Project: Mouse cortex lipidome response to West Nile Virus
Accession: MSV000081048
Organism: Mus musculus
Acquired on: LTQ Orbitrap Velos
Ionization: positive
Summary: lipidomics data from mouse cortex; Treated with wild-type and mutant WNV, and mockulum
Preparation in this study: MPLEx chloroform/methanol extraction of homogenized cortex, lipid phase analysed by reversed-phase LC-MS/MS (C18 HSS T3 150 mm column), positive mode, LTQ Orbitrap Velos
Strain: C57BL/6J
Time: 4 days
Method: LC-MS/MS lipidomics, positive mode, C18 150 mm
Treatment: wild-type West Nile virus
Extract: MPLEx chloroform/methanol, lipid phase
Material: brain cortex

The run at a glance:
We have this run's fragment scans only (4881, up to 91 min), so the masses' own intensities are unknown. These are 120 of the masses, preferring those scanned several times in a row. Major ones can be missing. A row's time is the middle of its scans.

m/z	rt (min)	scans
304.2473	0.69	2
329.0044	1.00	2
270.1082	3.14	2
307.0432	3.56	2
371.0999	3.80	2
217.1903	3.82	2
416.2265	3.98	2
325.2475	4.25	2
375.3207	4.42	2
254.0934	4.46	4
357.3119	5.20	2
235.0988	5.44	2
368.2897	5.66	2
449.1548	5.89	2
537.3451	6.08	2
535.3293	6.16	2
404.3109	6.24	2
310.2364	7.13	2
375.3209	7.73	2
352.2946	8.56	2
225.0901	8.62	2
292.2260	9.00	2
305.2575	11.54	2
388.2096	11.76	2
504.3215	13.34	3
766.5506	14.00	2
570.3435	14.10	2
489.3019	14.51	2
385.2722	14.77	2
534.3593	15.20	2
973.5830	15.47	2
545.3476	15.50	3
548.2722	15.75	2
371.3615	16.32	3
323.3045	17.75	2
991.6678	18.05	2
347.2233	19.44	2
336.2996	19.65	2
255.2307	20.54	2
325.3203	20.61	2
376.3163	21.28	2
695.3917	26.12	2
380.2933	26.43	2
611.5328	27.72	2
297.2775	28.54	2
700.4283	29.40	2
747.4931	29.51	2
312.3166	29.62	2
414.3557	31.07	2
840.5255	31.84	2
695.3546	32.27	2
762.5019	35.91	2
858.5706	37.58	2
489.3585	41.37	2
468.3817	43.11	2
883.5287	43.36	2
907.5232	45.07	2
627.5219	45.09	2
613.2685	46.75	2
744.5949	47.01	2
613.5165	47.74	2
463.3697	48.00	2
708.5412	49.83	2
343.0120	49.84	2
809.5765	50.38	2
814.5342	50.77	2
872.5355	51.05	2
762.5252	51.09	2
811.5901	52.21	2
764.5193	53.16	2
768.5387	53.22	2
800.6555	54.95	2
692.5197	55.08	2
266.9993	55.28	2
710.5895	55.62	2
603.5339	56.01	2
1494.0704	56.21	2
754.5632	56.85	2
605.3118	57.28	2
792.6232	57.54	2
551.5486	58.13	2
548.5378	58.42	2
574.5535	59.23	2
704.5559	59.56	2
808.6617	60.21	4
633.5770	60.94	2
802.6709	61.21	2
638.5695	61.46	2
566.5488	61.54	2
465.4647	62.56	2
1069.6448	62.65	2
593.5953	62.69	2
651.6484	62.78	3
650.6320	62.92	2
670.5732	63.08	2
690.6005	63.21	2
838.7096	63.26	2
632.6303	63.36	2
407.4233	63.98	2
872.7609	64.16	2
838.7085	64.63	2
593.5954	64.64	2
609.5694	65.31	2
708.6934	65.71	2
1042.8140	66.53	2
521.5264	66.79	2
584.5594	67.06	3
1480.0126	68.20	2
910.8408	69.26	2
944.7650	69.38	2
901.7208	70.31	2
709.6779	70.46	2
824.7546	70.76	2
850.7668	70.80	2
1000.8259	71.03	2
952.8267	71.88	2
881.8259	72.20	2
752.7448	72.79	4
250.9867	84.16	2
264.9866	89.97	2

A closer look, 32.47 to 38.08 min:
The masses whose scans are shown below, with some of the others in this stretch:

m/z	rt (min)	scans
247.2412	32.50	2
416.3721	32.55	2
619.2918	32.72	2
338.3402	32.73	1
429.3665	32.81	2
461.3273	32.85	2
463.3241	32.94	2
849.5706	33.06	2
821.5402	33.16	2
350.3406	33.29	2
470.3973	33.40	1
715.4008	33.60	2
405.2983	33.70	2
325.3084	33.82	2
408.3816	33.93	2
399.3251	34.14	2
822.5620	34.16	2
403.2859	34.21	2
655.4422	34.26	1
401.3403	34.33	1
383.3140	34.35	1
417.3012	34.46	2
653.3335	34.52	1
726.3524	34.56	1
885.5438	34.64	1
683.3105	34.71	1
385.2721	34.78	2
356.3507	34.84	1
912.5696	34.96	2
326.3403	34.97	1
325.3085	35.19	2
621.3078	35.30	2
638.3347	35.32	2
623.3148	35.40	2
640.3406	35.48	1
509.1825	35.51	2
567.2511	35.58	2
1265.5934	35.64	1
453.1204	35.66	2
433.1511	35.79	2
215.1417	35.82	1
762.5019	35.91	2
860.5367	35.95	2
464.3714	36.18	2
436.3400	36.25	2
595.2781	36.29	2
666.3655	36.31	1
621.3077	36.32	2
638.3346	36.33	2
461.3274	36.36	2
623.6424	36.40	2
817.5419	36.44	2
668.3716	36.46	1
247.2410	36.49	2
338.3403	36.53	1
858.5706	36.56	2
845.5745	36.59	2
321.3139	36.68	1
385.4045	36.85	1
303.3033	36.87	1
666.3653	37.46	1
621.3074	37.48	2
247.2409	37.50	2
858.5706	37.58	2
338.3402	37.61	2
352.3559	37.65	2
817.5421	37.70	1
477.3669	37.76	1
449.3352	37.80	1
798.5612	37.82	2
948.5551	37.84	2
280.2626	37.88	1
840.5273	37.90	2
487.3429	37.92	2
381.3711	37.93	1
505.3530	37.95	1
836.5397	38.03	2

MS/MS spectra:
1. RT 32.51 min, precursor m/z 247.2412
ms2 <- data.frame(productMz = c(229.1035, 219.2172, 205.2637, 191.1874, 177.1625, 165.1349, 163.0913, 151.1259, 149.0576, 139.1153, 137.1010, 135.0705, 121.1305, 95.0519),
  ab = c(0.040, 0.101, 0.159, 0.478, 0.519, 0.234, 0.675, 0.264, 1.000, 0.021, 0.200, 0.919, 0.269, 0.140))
Ion formula C18H31+; adduct and structure open. A better scan would help confirm this. Much of the strong signal is not assigned to this ion.

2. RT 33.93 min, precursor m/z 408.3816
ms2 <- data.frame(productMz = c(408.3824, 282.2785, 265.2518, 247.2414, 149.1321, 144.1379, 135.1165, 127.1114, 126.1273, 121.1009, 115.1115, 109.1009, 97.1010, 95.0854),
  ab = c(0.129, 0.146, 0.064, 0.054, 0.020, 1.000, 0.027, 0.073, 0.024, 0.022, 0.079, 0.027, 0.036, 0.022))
Ion formula C26H50NO2+; adduct and structure open. Confidence 0.92.
Assigned peaks:
  115.1115: C7H15O+
  127.1114: C8H15O+
  144.1379: C8H18NO+
  247.2414: C18H31+
  265.2518: C18H33O+
  282.2785: C18H36NO+
  408.3824: C26H50NO2+ precursor

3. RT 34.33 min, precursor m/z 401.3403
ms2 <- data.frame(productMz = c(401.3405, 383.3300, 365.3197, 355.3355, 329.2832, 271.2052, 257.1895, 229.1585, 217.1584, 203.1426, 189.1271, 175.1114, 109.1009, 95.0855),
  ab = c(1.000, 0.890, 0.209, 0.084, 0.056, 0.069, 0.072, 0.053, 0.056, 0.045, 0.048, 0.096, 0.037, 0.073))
Ion formula C27H45O2+; adduct and structure open. Confidence 1.00. Class: Steroids and steroid derivatives.
Assigned peaks:
  95.0855: C7H11+
  109.1009: C8H13+
  175.1114: C12H15O+
  189.1271: C13H17O+
  203.1426: C14H19O+
  217.1584: C15H21O+
  229.1585: C16H21O+
  257.1895: C18H25O+
  271.2052: C19H27O+
  329.2832: C23H37O+
  355.3355: C26H43+
  365.3197: C27H41+
  383.3300: C27H43O+
  401.3405: C27H45O2+ precursor

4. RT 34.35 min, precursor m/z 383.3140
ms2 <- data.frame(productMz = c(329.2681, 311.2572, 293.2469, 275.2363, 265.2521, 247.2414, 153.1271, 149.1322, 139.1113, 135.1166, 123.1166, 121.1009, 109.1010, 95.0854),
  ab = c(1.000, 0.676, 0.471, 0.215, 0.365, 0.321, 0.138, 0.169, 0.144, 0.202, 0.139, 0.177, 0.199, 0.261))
Ion formula C23H43O4+; adduct and structure open. Confidence 0.98.
Assigned peaks:
  95.0854: C7H11+
  109.1010: C8H13+
  121.1009: C9H13+
  123.1166: C9H15+
  135.1166: C10H15+
  139.1113: C9H15O+
  149.1322: C11H17+
  153.1271: C10H17O+
  247.2414: C18H31+
  265.2521: C18H33O+
  293.2469: C19H33O2+
  311.2572: C19H35O3+
  329.2681: C19H37O4+

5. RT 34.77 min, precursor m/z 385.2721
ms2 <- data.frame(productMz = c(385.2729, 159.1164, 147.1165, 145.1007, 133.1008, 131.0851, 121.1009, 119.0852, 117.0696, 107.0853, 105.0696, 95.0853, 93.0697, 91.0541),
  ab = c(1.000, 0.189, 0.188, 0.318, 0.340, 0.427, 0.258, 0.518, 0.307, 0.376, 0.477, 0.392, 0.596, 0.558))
Ion formula C25H37O3+; adduct and structure open. Confidence 1.00.
Assigned peaks:
  91.0541: C7H7+
  93.0697: C7H9+
  95.0853: C7H11+
  105.0696: C8H9+
  107.0853: C8H11+
  117.0696: C9H9+
  119.0852: C9H11+
  121.1009: C9H13+
  131.0851: C10H11+
  133.1008: C10H13+
  145.1007: C11H13+
  147.1165: C11H15+
  159.1164: C12H15+
  385.2729: C25H37O3+ precursor

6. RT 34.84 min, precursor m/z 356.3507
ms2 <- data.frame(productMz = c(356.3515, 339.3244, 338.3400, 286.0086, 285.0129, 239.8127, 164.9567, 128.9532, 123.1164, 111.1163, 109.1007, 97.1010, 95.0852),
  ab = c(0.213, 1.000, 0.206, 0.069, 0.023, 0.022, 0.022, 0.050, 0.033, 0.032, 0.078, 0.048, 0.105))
Level 3: C22H45NO2 | [M+H]+ | Arachidoyl Ethanolamide or isomer | CCCCCCCCCCCCCCCCCCCC(=O)NCCO In shorthand, NAE 20:0. Chain isomers are possible.
Assigned peaks:
  95.0852: C7H11+
  97.1010: C7H13+
  109.1007: C8H13+
  338.3400: C22H44NO+
  339.3244: C22H43O2+
  356.3515: C22H46NO2+ precursor

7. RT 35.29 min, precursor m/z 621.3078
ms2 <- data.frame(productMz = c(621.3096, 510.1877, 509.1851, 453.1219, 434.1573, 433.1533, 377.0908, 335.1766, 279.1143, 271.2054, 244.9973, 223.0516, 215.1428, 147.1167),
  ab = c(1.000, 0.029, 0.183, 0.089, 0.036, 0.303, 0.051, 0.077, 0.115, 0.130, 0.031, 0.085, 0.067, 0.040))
Likely formula C33H50O7P2 ([M+H]+, ion C33H51O7P2+). Confidence 0.95. Class: Benzene and substituted derivatives.
Assigned peaks:
  147.1167: C11H15+
  215.1428: C15H19O+
  223.0516: C11H12O3P+
  244.9973: C5H11O7P2+
  271.2054: C19H27O+
  279.1143: C15H20O3P+
  335.1766: C19H28O3P+
  377.0908: C15H23O7P2+
  433.1533: C19H31O7P2+
  453.1219: C21H27O7P2+
  509.1851: C25H35O7P2+
  621.3096: C33H51O7P2+ precursor

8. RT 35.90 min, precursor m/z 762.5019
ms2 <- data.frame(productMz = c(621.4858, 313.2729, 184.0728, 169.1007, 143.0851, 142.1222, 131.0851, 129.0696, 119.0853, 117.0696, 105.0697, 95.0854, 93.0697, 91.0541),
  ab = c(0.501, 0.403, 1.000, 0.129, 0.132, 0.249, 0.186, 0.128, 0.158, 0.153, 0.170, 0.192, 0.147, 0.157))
Ion formula C43H73NO8P+; adduct and structure open. Confidence 0.96. Class: Glycerophospholipids.
Assigned peaks:
  91.0541: C7H7+
  93.0697: C7H9+
  95.0854: C7H11+
  105.0697: C8H9+
  117.0696: C9H9+
  119.0853: C9H11+
  129.0696: C10H9+
  131.0851: C10H11+
  142.1222: C8H16NO+
  143.0851: C11H11+
  169.1007: C13H13+
  184.0728: C5H15NO4P+
  313.2729: C19H37O3+
  621.4858: C41H65O4+

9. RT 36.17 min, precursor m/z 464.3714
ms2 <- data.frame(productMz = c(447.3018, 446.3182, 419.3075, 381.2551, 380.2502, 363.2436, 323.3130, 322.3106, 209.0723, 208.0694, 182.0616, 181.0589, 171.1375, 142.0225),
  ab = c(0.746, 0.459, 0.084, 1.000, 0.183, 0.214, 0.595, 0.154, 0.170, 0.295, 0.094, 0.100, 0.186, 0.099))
Ion formula C28H50NO4+; adduct and structure open. A better scan would help confirm this. Much of the strong signal is not assigned to this ion.

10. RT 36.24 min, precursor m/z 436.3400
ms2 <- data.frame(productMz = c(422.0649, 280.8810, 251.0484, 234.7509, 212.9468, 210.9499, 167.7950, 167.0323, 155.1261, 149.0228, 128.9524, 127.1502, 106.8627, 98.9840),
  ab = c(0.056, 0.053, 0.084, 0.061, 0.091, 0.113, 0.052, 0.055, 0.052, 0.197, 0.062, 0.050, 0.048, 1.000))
Tentative composition C26H46NO4+. Much of the strong signal is not assigned to this ion.

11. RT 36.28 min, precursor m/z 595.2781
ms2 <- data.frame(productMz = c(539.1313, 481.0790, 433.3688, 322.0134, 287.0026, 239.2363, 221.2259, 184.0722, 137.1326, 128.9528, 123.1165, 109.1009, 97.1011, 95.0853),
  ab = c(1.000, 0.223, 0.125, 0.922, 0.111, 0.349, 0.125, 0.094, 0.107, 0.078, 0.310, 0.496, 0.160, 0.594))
Fragments with one fitting formula: 137.1326 C10H17+, 123.1165 C9H15+, 109.1009 C8H13+, 97.1011 C7H13+, 95.0853 C7H11+. No confident formula. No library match.

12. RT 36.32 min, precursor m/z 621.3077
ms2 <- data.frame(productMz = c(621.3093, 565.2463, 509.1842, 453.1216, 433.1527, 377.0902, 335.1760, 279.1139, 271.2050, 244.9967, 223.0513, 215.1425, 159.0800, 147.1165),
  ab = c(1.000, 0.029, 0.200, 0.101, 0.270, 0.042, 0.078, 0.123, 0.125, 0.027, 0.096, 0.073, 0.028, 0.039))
Likely formula C33H50O7P2 ([M+H]+, ion C33H51O7P2+). Confidence 0.96. Class: Benzene and substituted derivatives.
Assigned peaks:
  147.1165: C11H15+
  159.0800: C11H11O+
  215.1425: C15H19O+
  223.0513: C11H12O3P+
  244.9967: C5H11O7P2+
  271.2050: C19H27O+
  279.1139: C15H20O3P+
  335.1760: C19H28O3P+
  377.0902: C15H23O7P2+
  433.1527: C19H31O7P2+
  453.1216: C21H27O7P2+
  509.1842: C25H35O7P2+
  565.2463: C29H43O7P2+
  621.3093: C33H51O7P2+ precursor

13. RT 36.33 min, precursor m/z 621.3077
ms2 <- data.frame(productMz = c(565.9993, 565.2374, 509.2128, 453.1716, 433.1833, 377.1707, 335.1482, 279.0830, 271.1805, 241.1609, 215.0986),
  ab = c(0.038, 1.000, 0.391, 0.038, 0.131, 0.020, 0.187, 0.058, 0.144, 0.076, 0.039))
Ion formula C33H51O7P2+; adduct and structure open. A better scan would help confirm this. Much of the strong signal is not assigned to this ion.

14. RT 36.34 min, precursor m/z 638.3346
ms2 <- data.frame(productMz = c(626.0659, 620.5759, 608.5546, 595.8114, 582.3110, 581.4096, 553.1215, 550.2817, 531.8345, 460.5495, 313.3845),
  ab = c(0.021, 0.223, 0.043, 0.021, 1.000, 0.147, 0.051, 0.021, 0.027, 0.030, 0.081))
Tentative composition C33H54NO7P2+. Another ion of the same compound would help confirm this. Confidence 0.89.
Assigned peaks:
  582.3110: C30H50NO6P2+

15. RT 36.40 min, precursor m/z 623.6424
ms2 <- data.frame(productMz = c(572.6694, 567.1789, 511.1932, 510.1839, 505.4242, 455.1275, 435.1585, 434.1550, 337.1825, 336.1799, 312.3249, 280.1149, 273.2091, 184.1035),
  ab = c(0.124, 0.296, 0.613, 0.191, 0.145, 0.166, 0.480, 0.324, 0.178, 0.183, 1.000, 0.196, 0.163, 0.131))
Tentative composition C40H83N2O2+. A better scan would help confirm this.

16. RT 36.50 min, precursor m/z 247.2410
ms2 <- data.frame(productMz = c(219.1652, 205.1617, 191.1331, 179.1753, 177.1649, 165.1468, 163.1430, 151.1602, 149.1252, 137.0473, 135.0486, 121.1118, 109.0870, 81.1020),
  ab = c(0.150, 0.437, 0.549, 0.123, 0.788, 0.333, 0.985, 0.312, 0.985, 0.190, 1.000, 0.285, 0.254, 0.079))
Ion formula C18H31+; adduct and structure open. A better scan would help confirm this. Much of the strong signal is not assigned to this ion.

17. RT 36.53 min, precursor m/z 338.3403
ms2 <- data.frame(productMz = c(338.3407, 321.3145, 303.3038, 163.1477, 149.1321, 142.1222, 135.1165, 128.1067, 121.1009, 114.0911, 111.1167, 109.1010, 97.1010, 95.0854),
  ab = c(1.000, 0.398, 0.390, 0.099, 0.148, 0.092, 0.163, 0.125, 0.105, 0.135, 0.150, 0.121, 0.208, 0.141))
Lipid FA 22:1 amide (C22H43NO, [M+H]+), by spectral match. Double-bond position and branching are not determined.
Assigned peaks:
  97.1010: C7H13+
  109.1010: C8H13+
  111.1167: C8H15+
  114.0911: C6H12NO+
  121.1009: C9H13+
  128.1067: C7H14NO+
  135.1165: C10H15+
  142.1222: C8H16NO+
  149.1321: C11H17+
  163.1477: C12H19+
  303.3038: C22H39+
  321.3145: C22H41O+
  338.3407: C22H44NO+ precursor

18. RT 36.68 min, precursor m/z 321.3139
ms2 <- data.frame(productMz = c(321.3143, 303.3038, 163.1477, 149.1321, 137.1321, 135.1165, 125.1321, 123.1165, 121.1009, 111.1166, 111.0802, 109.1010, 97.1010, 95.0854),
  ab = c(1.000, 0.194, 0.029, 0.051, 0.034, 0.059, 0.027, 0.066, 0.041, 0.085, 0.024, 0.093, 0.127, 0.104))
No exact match. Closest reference: Lactobacillic acid, CCCCCCC1CC1CCCCCCCCCC(=O)O ([M+H-H2O]+ 279.2682), shifted by +42.0470 (+C3H6). (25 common, 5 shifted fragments) Ion formula C22H41O+.
Assigned peaks:
  95.0854: C7H11+
  97.1010: C7H13+
  109.1010: C8H13+
  111.0802: C7H11O+
  111.1166: C8H15+
  121.1009: C9H13+
  123.1165: C9H15+
  125.1321: C9H17+
  135.1165: C10H15+
  137.1321: C10H17+
  149.1321: C11H17+
  163.1477: C12H19+
  303.3038: C22H39+
  321.3143: C22H41O+ precursor

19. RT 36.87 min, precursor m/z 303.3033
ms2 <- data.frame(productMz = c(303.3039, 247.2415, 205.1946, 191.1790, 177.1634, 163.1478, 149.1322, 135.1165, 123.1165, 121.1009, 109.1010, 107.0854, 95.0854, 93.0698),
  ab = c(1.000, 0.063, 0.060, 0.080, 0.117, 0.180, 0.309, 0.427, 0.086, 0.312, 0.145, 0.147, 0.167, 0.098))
Ion formula C22H39+; adduct and structure open. Confidence 1.00.
Assigned peaks:
  93.0698: C7H9+
  95.0854: C7H11+
  107.0854: C8H11+
  109.1010: C8H13+
  121.1009: C9H13+
  123.1165: C9H15+
  135.1165: C10H15+
  149.1322: C11H17+
  163.1478: C12H19+
  177.1634: C13H21+
  191.1790: C14H23+
  205.1946: C15H25+
  247.2415: C18H31+
  303.3039: C22H39+ precursor
Possible structures for C22H38 [M+H]+ (probability):
  CCC=CCC=CCC=CCC=CCCCCCCCCC (in silico), p=11%
  something else, p=89%

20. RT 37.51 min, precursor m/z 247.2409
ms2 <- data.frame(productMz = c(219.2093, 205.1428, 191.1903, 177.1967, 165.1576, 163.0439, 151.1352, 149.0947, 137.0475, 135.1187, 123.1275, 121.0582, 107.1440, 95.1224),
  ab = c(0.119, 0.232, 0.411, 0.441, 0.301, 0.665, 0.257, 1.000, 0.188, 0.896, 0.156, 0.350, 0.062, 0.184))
Ion formula C18H31+; adduct and structure open. A better scan would help confirm this. Much of the strong signal is not assigned to this ion.

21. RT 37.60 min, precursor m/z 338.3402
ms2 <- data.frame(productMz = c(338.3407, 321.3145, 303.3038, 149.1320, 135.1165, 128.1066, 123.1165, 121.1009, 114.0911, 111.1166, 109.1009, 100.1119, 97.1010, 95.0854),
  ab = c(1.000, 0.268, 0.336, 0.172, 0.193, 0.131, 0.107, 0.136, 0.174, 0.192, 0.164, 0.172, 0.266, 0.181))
Likely formula C22H43NO ([M+H]+, ion C22H44NO+). Confidence 0.96. Class: Fatty Acyls.
Assigned peaks:
  95.0854: C7H11+
  97.1010: C7H13+
  100.1119: C6H14N+
  109.1009: C8H13+
  111.1166: C8H15+
  114.0911: C6H12NO+
  121.1009: C9H13+
  123.1165: C9H15+
  128.1066: C7H14NO+
  135.1165: C10H15+
  149.1320: C11H17+
  303.3038: C22H39+
  321.3145: C22H41O+
  338.3407: C22H44NO+ precursor

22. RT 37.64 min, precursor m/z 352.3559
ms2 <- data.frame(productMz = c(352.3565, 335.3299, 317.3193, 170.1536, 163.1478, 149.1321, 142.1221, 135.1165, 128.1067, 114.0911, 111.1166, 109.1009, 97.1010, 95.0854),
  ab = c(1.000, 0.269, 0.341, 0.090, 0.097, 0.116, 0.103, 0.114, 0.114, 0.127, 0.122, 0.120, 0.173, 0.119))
Tentatively the lipid FA 23:1 amide (C23H45NO, [M+H]+). Confidence 0.52.
Assigned peaks:
  95.0854: C7H11+
  97.1010: C7H13+
  109.1009: C8H13+
  111.1166: C8H15+
  114.0911: C6H12NO+
  128.1067: C7H14NO+
  135.1165: C10H15+
  142.1221: C8H16NO+
  149.1321: C11H17+
  163.1478: C12H19+
  170.1536: C10H20NO+
  317.3193: C23H41+
  335.3299: C23H43O+
  352.3565: C23H46NO+ precursor

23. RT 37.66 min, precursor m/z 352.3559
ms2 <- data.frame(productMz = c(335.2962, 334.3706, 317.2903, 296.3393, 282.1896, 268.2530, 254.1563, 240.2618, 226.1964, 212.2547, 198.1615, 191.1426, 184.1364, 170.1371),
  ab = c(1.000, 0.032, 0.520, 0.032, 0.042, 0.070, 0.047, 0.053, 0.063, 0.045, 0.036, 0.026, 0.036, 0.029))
Tentative composition C23H46NO+. A better scan would help confirm this. Much of the strong signal is not assigned to this ion.

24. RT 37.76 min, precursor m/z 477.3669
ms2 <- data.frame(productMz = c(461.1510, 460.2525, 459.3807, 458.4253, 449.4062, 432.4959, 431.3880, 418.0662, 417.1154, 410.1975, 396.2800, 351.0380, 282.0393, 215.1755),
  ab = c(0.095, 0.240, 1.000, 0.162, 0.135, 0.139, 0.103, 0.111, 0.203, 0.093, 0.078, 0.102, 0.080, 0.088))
Tentative composition C28H49N2O4+. A better scan would help confirm this.

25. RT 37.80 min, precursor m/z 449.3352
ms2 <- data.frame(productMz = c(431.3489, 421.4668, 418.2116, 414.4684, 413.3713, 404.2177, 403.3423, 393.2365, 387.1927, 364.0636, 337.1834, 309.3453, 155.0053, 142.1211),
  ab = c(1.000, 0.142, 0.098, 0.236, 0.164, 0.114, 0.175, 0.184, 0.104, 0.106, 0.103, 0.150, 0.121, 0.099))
Tentative composition C26H45N2O4+. A better scan would help confirm this. Much of the strong signal is not assigned to this ion.

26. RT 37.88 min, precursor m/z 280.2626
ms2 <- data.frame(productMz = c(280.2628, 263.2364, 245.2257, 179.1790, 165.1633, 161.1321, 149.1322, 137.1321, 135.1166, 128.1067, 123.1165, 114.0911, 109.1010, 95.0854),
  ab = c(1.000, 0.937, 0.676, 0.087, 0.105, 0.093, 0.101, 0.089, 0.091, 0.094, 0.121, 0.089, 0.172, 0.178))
Probably FA 18:2 amide, C18H33NO, as [M+H]+. Confidence 0.75.
Assigned peaks:
  95.0854: C7H11+
  109.1010: C8H13+
  114.0911: C6H12NO+
  123.1165: C9H15+
  128.1067: C7H14NO+
  135.1166: C10H15+
  137.1321: C10H17+
  149.1322: C11H17+
  165.1633: C12H21+
  179.1790: C13H23+
  245.2257: C18H29+
  263.2364: C18H31O+
  280.2628: C18H34NO+ precursor

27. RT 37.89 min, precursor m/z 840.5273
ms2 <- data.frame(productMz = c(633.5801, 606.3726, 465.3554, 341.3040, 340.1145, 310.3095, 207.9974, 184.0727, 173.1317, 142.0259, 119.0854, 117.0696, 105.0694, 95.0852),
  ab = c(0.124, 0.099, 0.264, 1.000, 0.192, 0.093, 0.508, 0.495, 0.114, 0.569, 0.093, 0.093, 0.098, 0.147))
Fragments with one fitting formula: 173.1317 C13H17+, 119.0854 C9H11+, 117.0696 C9H9+, 105.0694 C8H9+, 95.0852 C7H11+. No confident formula. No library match.

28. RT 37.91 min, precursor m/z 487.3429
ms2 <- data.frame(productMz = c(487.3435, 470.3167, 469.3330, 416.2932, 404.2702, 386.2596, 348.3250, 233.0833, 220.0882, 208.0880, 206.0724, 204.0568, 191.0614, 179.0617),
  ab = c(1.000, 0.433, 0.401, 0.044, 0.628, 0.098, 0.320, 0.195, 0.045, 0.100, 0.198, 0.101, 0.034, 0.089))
Neutral losses: NH3 to 470.3167, H2O to 469.3330. Candidate ion formulas, none certain: C30H48ClN2O+ 0.51. Top candidate: [M+H]+ of C30H47ClN2O. Under C30H48ClN2O+: assigned ions: 470.3167 C30H45ClNO+, 469.3330 C30H46ClN2+, 404.2702 C25H39ClNO+, 386.2596 C25H37ClN+, 348.3250 C23H42NO+, 233.0833 C13H14ClN2+, 220.0882 C13H15ClN+, 208.0880 C12H15ClN+, 206.0724 C12H13ClN+, 204.0568 C12H11ClN+, 191.0614 C12H12Cl+, 179.0617 C11H12Cl+. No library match.

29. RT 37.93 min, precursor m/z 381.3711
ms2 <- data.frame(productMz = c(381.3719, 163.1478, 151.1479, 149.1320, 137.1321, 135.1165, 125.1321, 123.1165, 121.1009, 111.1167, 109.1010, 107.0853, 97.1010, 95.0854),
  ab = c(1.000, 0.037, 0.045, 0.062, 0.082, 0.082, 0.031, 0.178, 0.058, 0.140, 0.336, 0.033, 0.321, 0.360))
Likely formula C25H48O2 ([M+H]+, ion C25H49O2+). Confidence 0.84.
Assigned peaks:
  95.0854: C7H11+
  97.1010: C7H13+
  107.0853: C8H11+
  109.1010: C8H13+
  111.1167: C8H15+
  121.1009: C9H13+
  123.1165: C9H15+
  125.1321: C9H17+
  135.1165: C10H15+
  137.1321: C10H17+
  149.1320: C11H17+
  151.1479: C11H19+
  163.1478: C12H19+
  381.3719: C25H49O2+ precursor

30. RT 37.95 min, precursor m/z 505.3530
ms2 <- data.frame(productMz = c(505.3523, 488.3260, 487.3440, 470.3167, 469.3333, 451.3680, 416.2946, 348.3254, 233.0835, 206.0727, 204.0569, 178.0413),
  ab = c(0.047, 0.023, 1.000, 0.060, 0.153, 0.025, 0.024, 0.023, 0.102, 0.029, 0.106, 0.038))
Neutral losses: H2O to 487.3440, 2 H2O to 469.3333. Candidate ion formulas, none certain: C30H50ClN2O2+ 0.21. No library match.

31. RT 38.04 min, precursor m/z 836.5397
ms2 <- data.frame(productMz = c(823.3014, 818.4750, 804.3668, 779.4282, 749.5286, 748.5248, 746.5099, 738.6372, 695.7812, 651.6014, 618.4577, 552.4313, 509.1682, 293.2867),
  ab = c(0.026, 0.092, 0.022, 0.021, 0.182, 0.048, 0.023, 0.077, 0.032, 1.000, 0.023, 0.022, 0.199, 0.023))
Tentative composition C46H79NO10P+.

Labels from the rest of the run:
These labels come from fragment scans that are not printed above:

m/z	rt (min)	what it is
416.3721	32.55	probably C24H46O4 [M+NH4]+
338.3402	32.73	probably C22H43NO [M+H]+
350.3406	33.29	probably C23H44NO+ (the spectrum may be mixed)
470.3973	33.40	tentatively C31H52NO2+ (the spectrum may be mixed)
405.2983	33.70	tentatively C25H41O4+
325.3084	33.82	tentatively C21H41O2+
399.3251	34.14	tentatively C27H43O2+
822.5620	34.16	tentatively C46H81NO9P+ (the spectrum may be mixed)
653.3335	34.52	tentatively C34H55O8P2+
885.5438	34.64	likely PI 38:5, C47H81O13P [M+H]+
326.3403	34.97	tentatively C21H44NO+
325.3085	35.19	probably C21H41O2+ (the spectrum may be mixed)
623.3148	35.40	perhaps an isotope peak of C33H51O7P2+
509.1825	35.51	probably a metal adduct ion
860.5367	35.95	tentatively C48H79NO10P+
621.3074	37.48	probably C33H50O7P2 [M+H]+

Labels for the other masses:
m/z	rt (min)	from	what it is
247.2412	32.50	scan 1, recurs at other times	probably C18H31+ (the spectrum may be mixed) (perhaps background, or a peak's tail)
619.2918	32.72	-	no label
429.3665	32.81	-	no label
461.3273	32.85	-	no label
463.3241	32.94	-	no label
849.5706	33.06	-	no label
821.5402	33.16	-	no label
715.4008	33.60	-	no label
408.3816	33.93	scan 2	C26H50NO2+
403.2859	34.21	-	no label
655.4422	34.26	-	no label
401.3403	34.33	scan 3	C27H45O2+
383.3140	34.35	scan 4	C23H43O4+
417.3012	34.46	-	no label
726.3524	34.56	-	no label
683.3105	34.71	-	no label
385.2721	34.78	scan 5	C25H37O3+
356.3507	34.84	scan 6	tentatively Arachidoyl Ethanolamide or an isomer, C22H45NO2 [M+H]+
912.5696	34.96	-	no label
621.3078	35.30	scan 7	probably C33H50O7P2 [M+H]+
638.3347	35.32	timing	probably [M+NH4]+ of the molecule that gives 621.3078 (C33H50O7P2)
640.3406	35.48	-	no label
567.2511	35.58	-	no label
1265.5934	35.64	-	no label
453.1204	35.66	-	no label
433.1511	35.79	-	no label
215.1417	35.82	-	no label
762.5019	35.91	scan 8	C43H73NO8P+
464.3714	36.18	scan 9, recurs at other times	probably C28H50NO4+ (the spectrum may be mixed) (perhaps background, or a peak's tail)
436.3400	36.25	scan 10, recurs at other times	tentatively C26H46NO4+ (the spectrum may be mixed) (perhaps background, or a peak's tail)
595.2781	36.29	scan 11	no label
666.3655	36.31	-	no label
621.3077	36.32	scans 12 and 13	probably C33H50O7P2 [M+H]+
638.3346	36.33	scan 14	tentatively C33H54NO7P2+
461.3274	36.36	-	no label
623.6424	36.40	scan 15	tentatively C40H83N2O2+
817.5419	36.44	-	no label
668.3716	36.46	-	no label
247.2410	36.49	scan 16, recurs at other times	probably C18H31+ (the spectrum may be mixed) (perhaps background, or a peak's tail)
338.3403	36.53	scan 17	putatively FA 22:1 amide, C22H43NO [M+H]+, usually a lab contaminant
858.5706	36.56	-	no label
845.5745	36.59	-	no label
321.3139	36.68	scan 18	C22H41O+
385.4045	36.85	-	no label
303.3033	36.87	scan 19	C22H39+
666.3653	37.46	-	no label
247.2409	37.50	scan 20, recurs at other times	probably C18H31+ (the spectrum may be mixed) (perhaps background, or a peak's tail)
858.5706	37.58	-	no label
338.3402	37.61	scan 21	probably C22H43NO [M+H]+
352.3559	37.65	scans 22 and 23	tentatively FA 23:1 amide, C23H45NO [M+H]+, usually a lab contaminant
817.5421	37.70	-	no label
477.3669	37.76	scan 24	tentatively C28H49N2O4+
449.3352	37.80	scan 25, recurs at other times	tentatively C26H45N2O4+ (the spectrum may be mixed) (perhaps background, or a peak's tail)
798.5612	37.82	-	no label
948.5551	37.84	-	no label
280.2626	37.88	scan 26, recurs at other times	likely FA 18:2 amide, C18H33NO [M+H]+ (perhaps background, or a peak's tail)
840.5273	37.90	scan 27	no label
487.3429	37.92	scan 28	no label
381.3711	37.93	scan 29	probably C25H48O2 [M+H]+
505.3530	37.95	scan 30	no label
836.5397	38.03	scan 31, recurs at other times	tentatively C46H79NO10P+ (perhaps background, or a peak's tail)

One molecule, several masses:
- At 35.30 min, 2 masses probably come from one molecule, C33H50O7P2: 621.3078 [M+H]+ and 638.3347 [M+NH4]+.